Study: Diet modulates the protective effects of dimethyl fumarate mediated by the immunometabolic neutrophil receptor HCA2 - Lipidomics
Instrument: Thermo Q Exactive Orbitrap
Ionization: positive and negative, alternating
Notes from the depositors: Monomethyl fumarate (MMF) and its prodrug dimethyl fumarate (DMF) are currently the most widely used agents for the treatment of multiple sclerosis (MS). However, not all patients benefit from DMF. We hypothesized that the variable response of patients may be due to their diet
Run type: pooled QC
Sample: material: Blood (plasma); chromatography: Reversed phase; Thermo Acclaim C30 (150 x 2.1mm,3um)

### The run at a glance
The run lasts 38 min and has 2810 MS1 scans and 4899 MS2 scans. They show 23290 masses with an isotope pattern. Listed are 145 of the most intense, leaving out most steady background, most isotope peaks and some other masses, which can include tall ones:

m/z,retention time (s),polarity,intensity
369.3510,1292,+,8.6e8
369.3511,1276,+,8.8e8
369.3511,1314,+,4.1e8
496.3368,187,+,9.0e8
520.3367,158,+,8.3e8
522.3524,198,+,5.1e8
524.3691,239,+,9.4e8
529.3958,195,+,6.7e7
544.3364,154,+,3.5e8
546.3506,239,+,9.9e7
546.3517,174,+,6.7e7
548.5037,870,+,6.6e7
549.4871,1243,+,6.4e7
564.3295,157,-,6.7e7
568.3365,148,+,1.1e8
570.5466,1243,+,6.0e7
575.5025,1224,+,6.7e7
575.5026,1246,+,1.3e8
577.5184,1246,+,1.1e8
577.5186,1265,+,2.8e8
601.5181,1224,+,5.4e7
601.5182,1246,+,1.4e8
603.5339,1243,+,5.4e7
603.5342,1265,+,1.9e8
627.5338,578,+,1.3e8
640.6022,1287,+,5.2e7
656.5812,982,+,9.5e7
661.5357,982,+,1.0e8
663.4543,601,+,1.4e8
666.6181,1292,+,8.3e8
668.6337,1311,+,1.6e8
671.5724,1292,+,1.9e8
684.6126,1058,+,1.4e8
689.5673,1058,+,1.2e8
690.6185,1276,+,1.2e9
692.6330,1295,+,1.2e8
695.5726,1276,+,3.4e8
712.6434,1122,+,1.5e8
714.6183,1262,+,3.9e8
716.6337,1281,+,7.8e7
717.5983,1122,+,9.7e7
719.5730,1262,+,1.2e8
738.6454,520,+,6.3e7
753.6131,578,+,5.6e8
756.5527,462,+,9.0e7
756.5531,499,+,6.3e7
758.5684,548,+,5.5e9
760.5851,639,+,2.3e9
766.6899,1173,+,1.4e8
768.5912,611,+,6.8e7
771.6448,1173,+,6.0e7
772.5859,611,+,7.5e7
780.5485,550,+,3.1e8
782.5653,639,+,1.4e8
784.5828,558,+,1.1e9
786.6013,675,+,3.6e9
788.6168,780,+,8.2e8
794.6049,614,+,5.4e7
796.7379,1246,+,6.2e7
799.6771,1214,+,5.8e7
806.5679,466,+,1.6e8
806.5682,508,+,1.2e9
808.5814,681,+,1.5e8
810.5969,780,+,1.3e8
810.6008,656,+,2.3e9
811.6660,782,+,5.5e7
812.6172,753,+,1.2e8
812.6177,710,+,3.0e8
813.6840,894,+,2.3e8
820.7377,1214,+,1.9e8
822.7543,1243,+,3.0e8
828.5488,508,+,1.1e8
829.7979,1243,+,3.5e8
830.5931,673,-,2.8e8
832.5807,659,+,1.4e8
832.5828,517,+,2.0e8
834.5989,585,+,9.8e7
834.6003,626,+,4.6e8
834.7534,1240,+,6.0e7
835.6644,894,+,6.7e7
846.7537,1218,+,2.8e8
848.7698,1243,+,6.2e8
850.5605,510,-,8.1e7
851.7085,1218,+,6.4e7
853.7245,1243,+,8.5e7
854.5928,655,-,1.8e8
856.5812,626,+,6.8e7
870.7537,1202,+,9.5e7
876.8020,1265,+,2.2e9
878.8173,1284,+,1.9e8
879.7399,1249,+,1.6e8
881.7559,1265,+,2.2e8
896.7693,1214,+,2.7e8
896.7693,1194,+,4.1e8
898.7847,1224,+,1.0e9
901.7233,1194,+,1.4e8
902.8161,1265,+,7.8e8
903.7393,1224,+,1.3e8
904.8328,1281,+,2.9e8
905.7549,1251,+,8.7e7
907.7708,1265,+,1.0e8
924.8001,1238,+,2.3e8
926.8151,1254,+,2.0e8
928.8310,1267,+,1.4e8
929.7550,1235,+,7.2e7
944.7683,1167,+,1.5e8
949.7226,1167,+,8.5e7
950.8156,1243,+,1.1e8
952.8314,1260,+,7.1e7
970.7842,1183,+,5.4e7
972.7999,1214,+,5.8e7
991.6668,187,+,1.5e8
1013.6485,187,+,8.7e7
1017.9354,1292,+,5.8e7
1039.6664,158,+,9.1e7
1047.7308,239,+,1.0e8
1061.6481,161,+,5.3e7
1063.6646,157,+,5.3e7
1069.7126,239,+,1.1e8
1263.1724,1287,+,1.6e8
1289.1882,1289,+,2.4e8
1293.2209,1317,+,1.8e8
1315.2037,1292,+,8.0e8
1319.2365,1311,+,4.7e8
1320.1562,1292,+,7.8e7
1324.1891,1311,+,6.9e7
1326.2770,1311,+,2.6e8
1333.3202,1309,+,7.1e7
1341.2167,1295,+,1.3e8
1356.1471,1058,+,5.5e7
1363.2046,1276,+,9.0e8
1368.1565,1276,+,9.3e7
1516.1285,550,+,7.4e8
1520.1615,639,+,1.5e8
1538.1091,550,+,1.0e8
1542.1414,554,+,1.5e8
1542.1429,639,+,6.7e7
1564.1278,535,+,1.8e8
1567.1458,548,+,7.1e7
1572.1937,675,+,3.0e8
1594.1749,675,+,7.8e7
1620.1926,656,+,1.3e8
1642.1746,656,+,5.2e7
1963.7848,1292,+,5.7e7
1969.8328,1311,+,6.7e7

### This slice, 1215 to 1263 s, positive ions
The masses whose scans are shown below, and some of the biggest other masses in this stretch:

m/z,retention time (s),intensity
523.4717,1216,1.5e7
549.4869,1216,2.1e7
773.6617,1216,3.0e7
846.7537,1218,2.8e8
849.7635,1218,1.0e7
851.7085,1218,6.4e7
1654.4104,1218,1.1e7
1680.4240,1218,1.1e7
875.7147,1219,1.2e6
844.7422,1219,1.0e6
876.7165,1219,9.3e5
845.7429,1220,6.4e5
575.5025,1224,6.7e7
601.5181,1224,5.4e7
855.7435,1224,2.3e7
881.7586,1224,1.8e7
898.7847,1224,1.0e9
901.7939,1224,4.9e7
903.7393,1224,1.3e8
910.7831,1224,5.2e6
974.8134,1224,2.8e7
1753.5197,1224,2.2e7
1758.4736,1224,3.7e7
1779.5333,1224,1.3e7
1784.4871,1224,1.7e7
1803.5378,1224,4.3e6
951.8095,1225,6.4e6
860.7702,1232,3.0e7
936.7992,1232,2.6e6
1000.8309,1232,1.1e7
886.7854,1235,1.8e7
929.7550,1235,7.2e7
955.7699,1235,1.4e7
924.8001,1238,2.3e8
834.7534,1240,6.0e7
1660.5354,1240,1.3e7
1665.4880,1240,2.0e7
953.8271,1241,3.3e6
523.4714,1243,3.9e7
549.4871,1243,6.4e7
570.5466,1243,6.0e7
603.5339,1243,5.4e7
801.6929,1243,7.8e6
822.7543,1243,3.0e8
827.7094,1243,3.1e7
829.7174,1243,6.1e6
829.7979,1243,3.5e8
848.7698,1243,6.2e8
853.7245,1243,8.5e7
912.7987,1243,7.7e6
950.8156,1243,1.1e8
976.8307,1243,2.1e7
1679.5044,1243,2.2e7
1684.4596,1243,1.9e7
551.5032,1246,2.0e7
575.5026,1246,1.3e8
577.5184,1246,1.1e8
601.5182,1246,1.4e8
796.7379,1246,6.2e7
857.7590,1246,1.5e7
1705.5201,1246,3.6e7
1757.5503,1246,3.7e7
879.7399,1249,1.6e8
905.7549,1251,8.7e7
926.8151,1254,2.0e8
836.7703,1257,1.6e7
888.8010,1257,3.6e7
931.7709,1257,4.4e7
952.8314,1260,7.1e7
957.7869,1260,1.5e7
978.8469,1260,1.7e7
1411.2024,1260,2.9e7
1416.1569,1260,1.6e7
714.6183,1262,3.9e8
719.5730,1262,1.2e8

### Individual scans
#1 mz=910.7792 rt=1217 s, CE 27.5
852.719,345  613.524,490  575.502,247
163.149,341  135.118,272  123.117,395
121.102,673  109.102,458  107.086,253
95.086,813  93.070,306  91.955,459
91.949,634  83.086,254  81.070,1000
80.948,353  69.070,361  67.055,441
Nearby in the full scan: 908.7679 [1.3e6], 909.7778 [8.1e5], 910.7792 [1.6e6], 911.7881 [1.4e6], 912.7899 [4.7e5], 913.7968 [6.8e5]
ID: Tentative composition C58H104NO6+.
Fragment ions:
67.055 C5H7+
69.070 C5H9+
81.070 C6H9+
83.086 C6H11+
93.070 C7H9+
95.086 C7H11+
107.086 C8H11+
109.102 C8H13+
121.102 C9H13+
123.117 C9H15+
135.118 C10H15+
163.149 C12H19+
575.502 C37H67O4+
613.524 C40H69O4+
852.719 C55H96O6+•

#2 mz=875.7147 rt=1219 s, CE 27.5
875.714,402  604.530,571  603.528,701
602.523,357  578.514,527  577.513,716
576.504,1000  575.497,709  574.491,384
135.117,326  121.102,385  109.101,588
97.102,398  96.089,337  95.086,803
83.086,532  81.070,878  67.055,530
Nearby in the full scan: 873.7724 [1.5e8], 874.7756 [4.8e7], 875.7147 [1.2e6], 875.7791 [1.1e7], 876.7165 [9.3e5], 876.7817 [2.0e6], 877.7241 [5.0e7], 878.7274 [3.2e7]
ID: Ion formula C55H96NaO6+; adduct and structure open. Class: Glycerolipids. This ion alone may not settle the call. The spectrum may be mixed.
Fragment ions:
67.055 C5H7+
81.070 C6H9+
83.086 C6H11+
95.086 C7H11+
97.102 C7H13+
109.101 C8H13+
121.102 C9H13+
135.117 C10H15+
875.714 C55H96NaO6+ (precursor)

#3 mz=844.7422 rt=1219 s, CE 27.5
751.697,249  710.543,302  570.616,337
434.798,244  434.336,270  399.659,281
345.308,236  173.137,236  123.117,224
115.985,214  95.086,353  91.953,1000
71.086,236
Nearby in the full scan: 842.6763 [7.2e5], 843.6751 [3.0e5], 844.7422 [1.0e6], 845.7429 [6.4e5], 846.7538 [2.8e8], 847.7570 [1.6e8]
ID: Ion formula C53H98NO6+; adduct and structure open. A better scan would help confirm this. Much of the strong signal is not assigned to this ion.

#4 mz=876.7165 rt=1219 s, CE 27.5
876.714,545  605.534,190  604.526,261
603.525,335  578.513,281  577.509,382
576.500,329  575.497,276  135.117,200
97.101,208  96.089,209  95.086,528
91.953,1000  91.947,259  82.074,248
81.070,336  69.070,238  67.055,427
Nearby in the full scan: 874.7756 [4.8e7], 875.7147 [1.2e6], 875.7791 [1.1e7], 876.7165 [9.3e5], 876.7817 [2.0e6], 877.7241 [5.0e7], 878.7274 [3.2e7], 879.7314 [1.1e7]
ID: Tentative composition C55H96NaO6+. The selected precursor is its M+1 isotope peak. The spectrum may be mixed.

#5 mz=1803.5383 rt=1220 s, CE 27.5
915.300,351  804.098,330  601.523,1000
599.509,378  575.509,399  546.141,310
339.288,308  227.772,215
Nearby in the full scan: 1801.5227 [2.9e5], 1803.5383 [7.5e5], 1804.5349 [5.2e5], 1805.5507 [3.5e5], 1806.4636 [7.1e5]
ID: Ion formula C116H204NO12+; adduct and structure open. This ion alone may not settle the call. Much of the strong signal is not assigned to this ion.

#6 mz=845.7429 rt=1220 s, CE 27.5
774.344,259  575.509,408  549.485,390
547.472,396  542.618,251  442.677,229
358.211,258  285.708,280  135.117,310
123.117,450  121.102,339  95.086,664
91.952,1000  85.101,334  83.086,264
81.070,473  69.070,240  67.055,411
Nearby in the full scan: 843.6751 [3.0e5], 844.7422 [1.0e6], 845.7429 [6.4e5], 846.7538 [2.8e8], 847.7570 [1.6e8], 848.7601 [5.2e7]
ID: Tentative composition C53H98NO6+. The selected precursor is its M+1 isotope peak.

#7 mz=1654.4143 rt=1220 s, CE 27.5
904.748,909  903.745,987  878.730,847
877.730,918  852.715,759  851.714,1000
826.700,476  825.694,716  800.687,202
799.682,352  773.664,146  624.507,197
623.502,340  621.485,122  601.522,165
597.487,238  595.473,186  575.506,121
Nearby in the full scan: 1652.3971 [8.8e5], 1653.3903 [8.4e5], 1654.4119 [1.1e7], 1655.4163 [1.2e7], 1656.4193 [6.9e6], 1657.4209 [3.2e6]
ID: Tentative composition C106H189O12+. This ion alone may not settle the call. Much of the strong signal is not assigned to this ion.

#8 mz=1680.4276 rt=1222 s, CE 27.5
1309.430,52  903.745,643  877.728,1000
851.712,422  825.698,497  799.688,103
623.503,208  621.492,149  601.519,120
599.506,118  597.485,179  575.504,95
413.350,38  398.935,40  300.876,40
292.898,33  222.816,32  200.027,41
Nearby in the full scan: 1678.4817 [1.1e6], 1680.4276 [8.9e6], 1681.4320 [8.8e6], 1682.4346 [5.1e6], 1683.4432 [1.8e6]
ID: Ion formula C106H192NaO12+; adduct and structure open. This ion alone may not settle the call. Much of the strong signal is not assigned to this ion.

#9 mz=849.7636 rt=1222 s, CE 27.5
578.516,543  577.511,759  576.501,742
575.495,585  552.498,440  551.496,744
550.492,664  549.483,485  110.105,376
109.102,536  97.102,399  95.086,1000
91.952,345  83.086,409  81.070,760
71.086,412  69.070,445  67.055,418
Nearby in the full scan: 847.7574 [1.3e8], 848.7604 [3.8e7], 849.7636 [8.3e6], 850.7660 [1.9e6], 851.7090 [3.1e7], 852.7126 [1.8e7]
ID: Ion formula C52H101N2O6+; adduct and structure open. This ion alone may not settle the call.
Fragment ions:
67.055 C5H7+
69.070 C5H9+
71.086 C5H11+
81.070 C6H9+
83.086 C6H11+
95.086 C7H11+
97.102 C7H13+
109.102 C8H13+
549.483 C30H65N2O6+
552.498 C34H66NO4+
575.495 C36H65NO4+•
576.501 C36H66NO4+
577.511 C36H67NO4+•
578.516 C36H68NO4+

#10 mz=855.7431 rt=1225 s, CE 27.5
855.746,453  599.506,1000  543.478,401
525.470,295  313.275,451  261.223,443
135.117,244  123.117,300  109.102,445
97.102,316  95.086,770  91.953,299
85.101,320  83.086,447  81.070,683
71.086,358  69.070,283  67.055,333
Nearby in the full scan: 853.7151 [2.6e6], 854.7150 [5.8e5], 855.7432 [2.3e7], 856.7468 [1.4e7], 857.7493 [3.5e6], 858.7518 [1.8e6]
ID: Ion C55H99O6+, likely [M+H]+ of C55H98O6; structure open. Class: Glycerolipids.
Fragment ions:
67.055 C5H7+
69.070 C5H9+
71.086 C5H11+
81.070 C6H9+
83.086 C6H11+
85.101 C6H13+
95.086 C7H11+
97.102 C7H13+
109.102 C8H13+
123.117 C9H15+
135.117 C10H15+
261.223 C18H29O+
313.275 C19H37O3+
525.470 C36H61O2+
543.478 C36H63O3+
599.506 C39H67O4+
855.746 C55H99O6+ (precursor)

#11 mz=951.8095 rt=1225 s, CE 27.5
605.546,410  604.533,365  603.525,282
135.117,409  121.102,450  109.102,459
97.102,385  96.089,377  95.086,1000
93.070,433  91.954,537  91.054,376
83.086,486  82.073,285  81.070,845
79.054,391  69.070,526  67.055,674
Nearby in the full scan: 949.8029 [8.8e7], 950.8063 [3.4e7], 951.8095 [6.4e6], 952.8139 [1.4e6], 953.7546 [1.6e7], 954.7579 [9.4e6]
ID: Ion formula C60H107N2O6+; adduct and structure open. This ion alone may not settle the call.
Fragment ions:
67.055 C5H7+
69.070 C5H9+
79.054 C6H7+
81.070 C6H9+
83.086 C6H11+
91.054 C7H7+
93.070 C7H9+
95.086 C7H11+
97.102 C7H13+
109.102 C8H13+
121.102 C9H13+
135.117 C10H15+
603.525 C41H67N2O+
604.533 C38H70NO4+

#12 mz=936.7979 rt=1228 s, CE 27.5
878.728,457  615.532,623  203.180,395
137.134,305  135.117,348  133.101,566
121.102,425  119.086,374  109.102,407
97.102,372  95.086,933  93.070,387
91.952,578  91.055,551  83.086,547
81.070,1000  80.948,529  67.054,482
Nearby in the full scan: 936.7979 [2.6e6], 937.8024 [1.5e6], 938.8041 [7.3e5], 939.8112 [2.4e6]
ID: Ion formula C60H106NO6+; adduct and structure open. Class: Glycerolipids.
Fragment ions:
67.054 C5H7+
81.070 C6H9+
83.086 C6H11+
91.055 C7H7+
93.070 C7H9+
95.086 C7H11+
97.102 C7H13+
109.102 C8H13+
119.086 C9H11+
121.102 C9H13+
133.101 C10H13+
135.117 C10H15+
137.134 C10H17+
203.180 C15H23+
615.532 C40H71O4+
878.728 C56H96NO6+ loss of C4H10

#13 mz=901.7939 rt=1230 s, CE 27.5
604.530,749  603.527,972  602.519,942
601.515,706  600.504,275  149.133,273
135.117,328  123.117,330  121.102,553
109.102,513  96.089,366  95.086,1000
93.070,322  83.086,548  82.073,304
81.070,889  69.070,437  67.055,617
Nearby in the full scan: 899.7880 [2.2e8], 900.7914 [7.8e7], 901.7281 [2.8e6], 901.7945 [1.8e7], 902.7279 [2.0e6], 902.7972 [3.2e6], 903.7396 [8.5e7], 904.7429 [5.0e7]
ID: Ion formula C56H105N2O6+; adduct and structure open. This ion alone may not settle the call.
Fragment ions:
67.055 C5H7+
69.070 C5H9+
81.070 C6H9+
83.086 C6H11+
93.070 C7H9+
95.086 C7H11+
109.102 C8H13+
121.102 C9H13+
123.117 C9H15+
135.117 C10H15+
149.133 C11H17+
600.504 C38H66NO4+
601.515 C34H69N2O6+
602.519 C38H68NO4+
603.527 C38H69NO4+•
604.530 C38H70NO4+

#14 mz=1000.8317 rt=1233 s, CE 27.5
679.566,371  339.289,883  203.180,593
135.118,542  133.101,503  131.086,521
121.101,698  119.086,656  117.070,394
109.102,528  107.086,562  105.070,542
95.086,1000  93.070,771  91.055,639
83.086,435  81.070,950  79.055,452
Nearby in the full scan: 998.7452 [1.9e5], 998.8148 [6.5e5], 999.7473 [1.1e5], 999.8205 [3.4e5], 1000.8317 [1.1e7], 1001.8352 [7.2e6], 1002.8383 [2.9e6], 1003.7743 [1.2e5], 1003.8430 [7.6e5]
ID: Level 3: TG 62:10 | C65H106O6 | [M+NH4]+.
Fragment ions:
79.055 C6H7+
81.070 C6H9+
83.086 C6H11+
91.055 C7H7+
93.070 C7H9+
95.086 C7H11+
105.070 C8H9+
107.086 C8H11+
109.102 C8H13+
117.070 C9H9+
119.086 C9H11+
121.101 C9H13+
131.086 C10H11+
133.101 C10H13+
135.118 C10H15+
203.180 C15H23+
339.289 C21H39O3+
679.566 C45H75O4+

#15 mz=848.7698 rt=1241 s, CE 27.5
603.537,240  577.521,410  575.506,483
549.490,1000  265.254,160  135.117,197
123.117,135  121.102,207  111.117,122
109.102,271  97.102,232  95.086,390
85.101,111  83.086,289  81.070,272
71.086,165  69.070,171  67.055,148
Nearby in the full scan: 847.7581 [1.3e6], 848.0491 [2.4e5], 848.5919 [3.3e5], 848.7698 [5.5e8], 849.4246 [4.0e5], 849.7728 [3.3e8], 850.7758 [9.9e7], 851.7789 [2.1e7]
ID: triacylglycerol; TG 50:2; C53H98O6; [M+NH4]+.
Fragment ions:
67.055 C5H7+
69.070 C5H9+
71.086 C5H11+
81.070 C6H9+
83.086 C6H11+
85.101 C6H13+
95.086 C7H11+
97.102 C7H13+
109.102 C8H13+
111.117 C8H15+
121.102 C9H13+
123.117 C9H15+
135.117 C10H15+
265.254 C18H33O+
549.490 C35H65O4+
575.506 C37H67O4+
577.521 C37H69O4+
603.537 C39H71O4+

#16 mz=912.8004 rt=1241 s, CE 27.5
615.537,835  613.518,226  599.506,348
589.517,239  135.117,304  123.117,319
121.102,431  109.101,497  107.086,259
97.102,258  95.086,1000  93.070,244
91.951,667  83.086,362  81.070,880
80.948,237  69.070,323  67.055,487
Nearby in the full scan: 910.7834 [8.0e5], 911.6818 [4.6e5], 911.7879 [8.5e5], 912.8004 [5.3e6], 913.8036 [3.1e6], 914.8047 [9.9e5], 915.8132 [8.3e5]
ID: Lipid: TG 55:5 (C58H102O6, [M+NH4]+). Sum composition; the individual chains are not resolved.
Fragment ions:
67.055 C5H7+
69.070 C5H9+
81.070 C6H9+
83.086 C6H11+
93.070 C7H9+
95.086 C7H11+
97.102 C7H13+
107.086 C8H11+
109.101 C8H13+
121.102 C9H13+
123.117 C9H15+
135.117 C10H15+
589.517 C38H69O4+
599.506 C39H67O4+
613.518 C40H69O4+
615.537 C40H71O4+

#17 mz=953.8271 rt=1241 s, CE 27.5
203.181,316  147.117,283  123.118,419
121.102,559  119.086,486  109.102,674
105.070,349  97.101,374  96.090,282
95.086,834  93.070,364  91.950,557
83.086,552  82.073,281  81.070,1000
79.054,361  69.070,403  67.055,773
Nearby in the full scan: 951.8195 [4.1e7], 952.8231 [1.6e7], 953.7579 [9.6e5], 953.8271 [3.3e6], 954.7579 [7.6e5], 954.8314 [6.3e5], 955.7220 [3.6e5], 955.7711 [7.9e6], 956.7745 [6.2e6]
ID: Ion formula C60H109N2O6+; adduct and structure open. This ion alone may not settle the call.
Fragment ions:
67.055 C5H7+
69.070 C5H9+
79.054 C6H7+
81.070 C6H9+
83.086 C6H11+
93.070 C7H9+
95.086 C7H11+
97.101 C7H13+
105.070 C8H9+
109.102 C8H13+
119.086 C9H11+
121.102 C9H13+
123.118 C9H15+
147.117 C11H15+
203.181 C15H23+

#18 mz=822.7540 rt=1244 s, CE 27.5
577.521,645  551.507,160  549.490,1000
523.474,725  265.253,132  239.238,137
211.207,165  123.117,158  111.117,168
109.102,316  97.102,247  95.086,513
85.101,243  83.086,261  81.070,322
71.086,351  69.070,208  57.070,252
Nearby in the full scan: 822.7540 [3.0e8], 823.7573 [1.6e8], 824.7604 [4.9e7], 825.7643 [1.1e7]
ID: triacylglycerol; TG 48:1; C51H96O6; [M+NH4]+.
Fragment ions:
57.070 C4H9+
69.070 C5H9+
71.086 C5H11+
81.070 C6H9+
83.086 C6H11+
85.101 C6H13+
95.086 C7H11+
97.102 C7H13+
109.102 C8H13+
111.117 C8H15+
123.117 C9H15+
211.207 C14H27O+
239.238 C16H31O+
265.253 C18H33O+
523.474 C33H63O4+
549.490 C35H65O4+
551.507 C35H67O4+
577.521 C37H69O4+

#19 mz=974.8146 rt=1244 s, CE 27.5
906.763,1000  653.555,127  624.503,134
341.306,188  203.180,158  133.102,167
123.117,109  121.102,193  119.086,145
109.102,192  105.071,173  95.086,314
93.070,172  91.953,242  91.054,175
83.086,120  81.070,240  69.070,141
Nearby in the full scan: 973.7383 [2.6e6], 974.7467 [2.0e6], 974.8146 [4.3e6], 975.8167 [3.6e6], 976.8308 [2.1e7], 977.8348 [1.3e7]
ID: Ion formula C63H108NO6+; adduct and structure open. Class: Glycerolipids.
Fragment ions:
69.070 C5H9+
81.070 C6H9+
83.086 C6H11+
91.054 C7H7+
93.070 C7H9+
95.086 C7H11+
105.071 C8H9+
109.102 C8H13+
119.086 C9H11+
121.102 C9H13+
123.117 C9H15+
133.102 C10H13+
203.180 C15H23+
341.306 C21H41O3+
624.503 C40H66NO4+
653.555 C43H73O4+
906.763 C58H100NO6+ loss of C5H8

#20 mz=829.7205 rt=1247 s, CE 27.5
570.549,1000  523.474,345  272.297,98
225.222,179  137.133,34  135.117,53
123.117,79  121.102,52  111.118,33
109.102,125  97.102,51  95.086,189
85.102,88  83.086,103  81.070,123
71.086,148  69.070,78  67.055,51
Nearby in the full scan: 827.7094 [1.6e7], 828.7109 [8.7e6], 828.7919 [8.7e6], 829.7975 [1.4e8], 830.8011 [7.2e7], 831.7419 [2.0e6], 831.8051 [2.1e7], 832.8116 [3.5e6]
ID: Unassigned. The spectrum may be mixed.

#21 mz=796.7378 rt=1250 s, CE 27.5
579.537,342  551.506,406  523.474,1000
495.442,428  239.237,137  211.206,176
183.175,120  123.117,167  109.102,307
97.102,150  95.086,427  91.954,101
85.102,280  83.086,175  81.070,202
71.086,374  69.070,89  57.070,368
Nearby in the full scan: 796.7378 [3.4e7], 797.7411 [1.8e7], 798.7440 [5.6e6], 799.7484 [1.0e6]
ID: Lipid: TG 46:0 (C49H94O6, [M+NH4]+). Only the total of carbons and double bonds is known.
Fragment ions:
57.070 C4H9+
69.070 C5H9+
71.086 C5H11+
81.070 C6H9+
83.086 C6H11+
85.102 C6H13+
95.086 C7H11+
97.102 C7H13+
109.102 C8H13+
123.117 C9H15+
183.175 C12H23O+
211.206 C14H27O+
239.237 C16H31O+
495.442 C31H59O4+
523.474 C33H63O4+
551.506 C35H67O4+
579.537 C37H71O4+

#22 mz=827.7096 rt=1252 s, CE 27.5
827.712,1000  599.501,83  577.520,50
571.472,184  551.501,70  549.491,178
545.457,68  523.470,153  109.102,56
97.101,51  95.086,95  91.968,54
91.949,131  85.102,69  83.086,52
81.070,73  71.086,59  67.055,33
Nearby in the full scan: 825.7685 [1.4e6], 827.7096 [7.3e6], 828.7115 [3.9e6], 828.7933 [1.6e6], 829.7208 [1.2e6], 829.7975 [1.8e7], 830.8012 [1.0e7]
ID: Comes out with scan 18, and together they fit one molecule, C51H96O6, as [M+NH4]+ there and [M+Na]+ here. So this ion is probably C51H96NaO6+.
Fragment ions:
67.055 C5H7+
71.086 C5H11+
81.070 C6H9+
83.086 C6H11+
85.102 C6H13+
95.086 C7H11+
97.101 C7H13+
109.102 C8H13+
571.472 C35H64NaO4+
599.501 C37H68NaO4+
827.712 C51H96NaO6+ (precursor)

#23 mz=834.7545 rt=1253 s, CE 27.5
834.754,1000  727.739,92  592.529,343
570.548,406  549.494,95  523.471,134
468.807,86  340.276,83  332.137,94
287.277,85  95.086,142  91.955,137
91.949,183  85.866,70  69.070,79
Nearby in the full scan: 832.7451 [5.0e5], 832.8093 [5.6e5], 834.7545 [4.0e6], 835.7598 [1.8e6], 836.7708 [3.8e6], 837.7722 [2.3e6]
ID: Tentative composition C52H100NO6+. Class: Glycerolipids.
Fragment ions:
69.070 C5H9+
95.086 C7H11+
340.276 C24H36O+•
523.471 C33H63O4+
570.548 C35H72NO4+
592.529 C37H70NO4+
727.739 C50H95O2+
834.754 C52H100NO6+ (precursor)

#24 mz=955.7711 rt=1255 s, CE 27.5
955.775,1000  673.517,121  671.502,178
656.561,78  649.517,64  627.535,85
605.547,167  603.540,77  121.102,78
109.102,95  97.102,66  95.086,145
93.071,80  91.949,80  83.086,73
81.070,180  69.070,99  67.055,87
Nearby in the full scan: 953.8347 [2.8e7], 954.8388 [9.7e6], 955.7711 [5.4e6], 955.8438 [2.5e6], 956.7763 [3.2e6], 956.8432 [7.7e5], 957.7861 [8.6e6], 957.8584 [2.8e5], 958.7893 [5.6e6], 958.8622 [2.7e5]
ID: Tentative composition C61H104NaO6+.
Fragment ions:
67.055 C5H7+
69.070 C5H9+
81.070 C6H9+
83.086 C6H11+
93.071 C7H9+
95.086 C7H11+
97.102 C7H13+
109.102 C8H13+
121.102 C9H13+
603.540 C39H71O4+
605.547 C37H74NaO4+
671.502 C43H68NaO4+
955.775 C61H104NaO6+ (precursor)

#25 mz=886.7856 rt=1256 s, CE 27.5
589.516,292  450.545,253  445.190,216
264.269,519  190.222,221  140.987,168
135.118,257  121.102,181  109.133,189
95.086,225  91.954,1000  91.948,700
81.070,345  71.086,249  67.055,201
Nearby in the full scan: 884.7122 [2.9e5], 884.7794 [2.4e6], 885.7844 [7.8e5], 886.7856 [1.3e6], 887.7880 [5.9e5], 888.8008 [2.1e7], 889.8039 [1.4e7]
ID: Tentative composition C56H104NO6+. Much of the strong signal is not assigned to this ion.

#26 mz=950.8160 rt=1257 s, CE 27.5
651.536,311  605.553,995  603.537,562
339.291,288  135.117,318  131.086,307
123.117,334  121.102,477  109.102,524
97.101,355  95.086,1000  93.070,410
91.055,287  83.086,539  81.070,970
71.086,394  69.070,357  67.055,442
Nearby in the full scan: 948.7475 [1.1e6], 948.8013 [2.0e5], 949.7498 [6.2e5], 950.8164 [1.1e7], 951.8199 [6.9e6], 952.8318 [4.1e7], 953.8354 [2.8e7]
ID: Level 3: TG 58:7 | C61H104O6 | [M+NH4]+. Only the total of carbons and double bonds is known.
Fragment ions:
67.055 C5H7+
69.070 C5H9+
71.086 C5H11+
81.070 C6H9+
83.086 C6H11+
91.055 C7H7+
93.070 C7H9+
95.086 C7H11+
97.101 C7H13+
109.102 C8H13+
121.102 C9H13+
123.117 C9H15+
131.086 C10H11+
135.117 C10H15+
339.291 C21H39O3+
603.537 C39H71O4+
605.553 C39H73O4+
651.536 C43H71O4+

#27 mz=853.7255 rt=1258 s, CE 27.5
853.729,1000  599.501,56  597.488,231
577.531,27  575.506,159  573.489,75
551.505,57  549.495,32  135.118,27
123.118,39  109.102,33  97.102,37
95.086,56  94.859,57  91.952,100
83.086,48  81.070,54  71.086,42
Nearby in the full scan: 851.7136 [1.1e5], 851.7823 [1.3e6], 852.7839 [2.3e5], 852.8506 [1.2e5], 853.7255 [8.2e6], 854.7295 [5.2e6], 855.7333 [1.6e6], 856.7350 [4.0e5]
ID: This mass peaks at the same time as that of scan 15, and together they fit one molecule, C53H98O6, as [M+NH4]+ there and [M+Na]+ here. So this ion is probably C53H98NaO6+.
Fragment ions:
71.086 C5H11+
81.070 C6H9+
83.086 C6H11+
95.086 C7H11+
97.102 C7H13+
109.102 C8H13+
123.118 C9H15+
135.118 C10H15+
577.531 C39H70NaO+
597.488 C37H66NaO4+
853.729 C53H98NaO6+ (precursor)

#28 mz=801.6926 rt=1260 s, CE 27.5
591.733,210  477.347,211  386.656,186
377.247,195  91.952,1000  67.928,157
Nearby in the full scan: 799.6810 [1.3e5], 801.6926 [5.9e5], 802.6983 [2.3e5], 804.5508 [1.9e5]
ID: Appears at about the same time as scan 21, and together they fit one molecule, C49H94O6, as [M+NH4]+ there and [M+Na]+ here. So this ion is probably C49H94NaO6+.

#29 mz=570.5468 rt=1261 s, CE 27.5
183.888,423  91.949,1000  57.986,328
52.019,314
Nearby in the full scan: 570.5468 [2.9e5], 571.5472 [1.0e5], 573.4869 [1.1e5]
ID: Comes out with scan 23, which has this ion among its fragments, so it may be a piece formed before the scan. Going by this scan only: Likely inorganic or metal-containing ion.

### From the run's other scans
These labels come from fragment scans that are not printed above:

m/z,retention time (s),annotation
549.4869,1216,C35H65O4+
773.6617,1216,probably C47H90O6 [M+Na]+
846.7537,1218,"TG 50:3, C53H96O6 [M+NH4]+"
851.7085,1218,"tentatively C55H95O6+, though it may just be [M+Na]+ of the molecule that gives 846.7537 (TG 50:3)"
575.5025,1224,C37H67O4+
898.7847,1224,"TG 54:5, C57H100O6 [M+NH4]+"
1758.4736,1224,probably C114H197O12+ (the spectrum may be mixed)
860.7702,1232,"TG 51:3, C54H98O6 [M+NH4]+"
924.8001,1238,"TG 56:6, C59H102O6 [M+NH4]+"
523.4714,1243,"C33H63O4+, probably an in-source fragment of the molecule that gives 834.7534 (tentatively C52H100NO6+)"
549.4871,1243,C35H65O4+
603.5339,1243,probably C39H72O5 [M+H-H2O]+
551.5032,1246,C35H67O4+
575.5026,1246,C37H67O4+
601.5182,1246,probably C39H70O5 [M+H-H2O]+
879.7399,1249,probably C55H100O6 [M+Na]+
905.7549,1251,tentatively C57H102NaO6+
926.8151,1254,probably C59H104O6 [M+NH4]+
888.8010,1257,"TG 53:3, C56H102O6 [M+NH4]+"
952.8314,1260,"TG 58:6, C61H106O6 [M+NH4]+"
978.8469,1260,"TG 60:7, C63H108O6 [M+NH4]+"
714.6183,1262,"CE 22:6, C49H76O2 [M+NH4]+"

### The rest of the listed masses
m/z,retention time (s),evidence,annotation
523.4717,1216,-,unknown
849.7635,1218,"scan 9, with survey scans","probably an isotope peak of 846.7537, and not the ion that its scan alone suggests"
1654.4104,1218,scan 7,tentatively C106H189O12+ (the spectrum may be mixed)
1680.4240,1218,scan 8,probably C106H192NaO12+ (the spectrum may be mixed)
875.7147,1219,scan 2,probably C55H96NaO6+ (the spectrum may be mixed)
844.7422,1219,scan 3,probably C53H98NO6+ (the spectrum may be mixed)
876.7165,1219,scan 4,perhaps an isotope peak of C55H96NaO6+
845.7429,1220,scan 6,perhaps an isotope peak of C53H98NO6+
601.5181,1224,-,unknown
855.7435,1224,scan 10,probably C55H98O6 [M+H]+
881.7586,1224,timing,probably [M+H]+ of the molecule that gives 898.7847 (TG 54:5)
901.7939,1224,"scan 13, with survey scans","probably an isotope peak of 898.7847, and not the ion that its scan alone suggests"
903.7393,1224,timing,probably [M+Na]+ of the molecule that gives 898.7847 (TG 54:5)
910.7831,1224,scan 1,tentatively C58H104NO6+
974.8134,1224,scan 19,C63H108NO6+
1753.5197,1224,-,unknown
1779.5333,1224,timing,probably [2M+NH4]+ of the molecule that gives 898.7847 (TG 54:5)
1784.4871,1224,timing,probably [2M+Na]+ of the molecule that gives 898.7847 (TG 54:5)
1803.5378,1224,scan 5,probably C116H204NO12+ (the spectrum may be mixed)
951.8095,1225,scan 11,probably C60H107N2O6+
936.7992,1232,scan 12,C60H106NO6+
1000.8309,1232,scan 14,"TG 62:10, C65H106O6 [M+NH4]+"
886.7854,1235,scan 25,tentatively C56H104NO6+ (the spectrum may be mixed)
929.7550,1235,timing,probably [M+Na]+ of the molecule that gives 924.8001 (TG 56:6)
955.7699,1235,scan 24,tentatively C61H104NaO6+
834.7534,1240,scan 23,tentatively C52H100NO6+
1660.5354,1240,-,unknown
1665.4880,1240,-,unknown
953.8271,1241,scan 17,probably C60H109N2O6+
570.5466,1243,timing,probably an in-source fragment of the molecule that gives 834.7534 (tentatively C52H100NO6+)
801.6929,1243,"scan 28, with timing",probably [M+Na]+ of the molecule that gives 796.7379 (TG 46:0)
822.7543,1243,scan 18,"TG 48:1, C51H96O6 [M+NH4]+"
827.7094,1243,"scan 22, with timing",probably [M+Na]+ of the molecule that gives 822.7543 (TG 48:1)
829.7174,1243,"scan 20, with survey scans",probably an isotope peak of 827.7094
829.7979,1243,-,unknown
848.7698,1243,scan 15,"TG 50:2, C53H98O6 [M+NH4]+"
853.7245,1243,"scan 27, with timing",probably [M+Na]+ of the molecule that gives 848.7698 (TG 50:2)
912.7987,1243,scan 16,"TG 55:5, C58H102O6 [M+NH4]+"
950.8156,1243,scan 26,"TG 58:7, C61H104O6 [M+NH4]+"
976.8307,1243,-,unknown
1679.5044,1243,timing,probably [2M+NH4]+ of the molecule that gives 848.7698 (TG 50:2)
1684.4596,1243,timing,probably [2M+Na]+ of the molecule that gives 848.7698 (TG 50:2)
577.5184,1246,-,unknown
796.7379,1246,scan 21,"TG 46:0, C49H94O6 [M+NH4]+"
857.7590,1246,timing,probably [M+H]+ of the molecule that gives 879.7399 (C55H100O6)
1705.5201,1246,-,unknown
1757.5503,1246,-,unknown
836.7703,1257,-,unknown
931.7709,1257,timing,probably [M+Na]+ of the molecule that gives 926.8151 (C59H104O6)
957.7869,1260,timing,probably [M+Na]+ of the molecule that gives 952.8314 (TG 58:6)
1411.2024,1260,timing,probably [2M+NH4]+ of the molecule that gives 714.6183 (CE 22:6)
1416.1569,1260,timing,probably [2M+Na]+ of the molecule that gives 714.6183 (CE 22:6)
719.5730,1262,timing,probably [M+Na]+ of the molecule that gives 714.6183 (CE 22:6)

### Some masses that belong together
- At 1224 s, 5 masses probably come from one molecule, TG 54:5 (C57H100O6): 898.7847 [M+NH4]+, 881.7586 [M+H]+, 903.7393 [M+Na]+, 1784.4871 [2M+Na]+ and 1779.5333 [2M+NH4]+.
- At 1238 s, 2 masses probably come from one molecule, TG 56:6 (C59H102O6): 924.8001 [M+NH4]+ and 929.7550 [M+Na]+.
- At 1243 s, 4 masses probably come from one molecule, TG 50:2 (C53H98O6): 848.7698 [M+NH4]+, 853.7245 [M+Na]+, 1684.4596 [2M+Na]+ and 1679.5044 [2M+NH4]+.
- At 1243 s, 2 masses probably come from one molecule, TG 48:1 (C51H96O6): 822.7543 [M+NH4]+ and 827.7094 [M+Na]+.
- At 1246 s, 2 masses probably come from one molecule, TG 46:0 (C49H94O6): 796.7379 [M+NH4]+ and 801.6929 [M+Na]+.
- At 1249 s, 2 masses probably come from one molecule, C55H100O6: 879.7399 [M+Na]+ and 857.7590 [M+H]+.
- At 1254 s, 2 masses probably come from one molecule, C59H104O6: 926.8151 [M+NH4]+ and 931.7709 [M+Na]+.
- At 1260 s, 2 masses probably come from one molecule, TG 58:6 (C61H106O6): 952.8314 [M+NH4]+ and 957.7869 [M+Na]+.
- At 1262 s, 4 masses probably come from one molecule, CE 22:6 (C49H76O2): 714.6183 [M+NH4]+, 719.5730 [M+Na]+, 1416.1569 [2M+Na]+ and 1411.2024 [2M+NH4]+.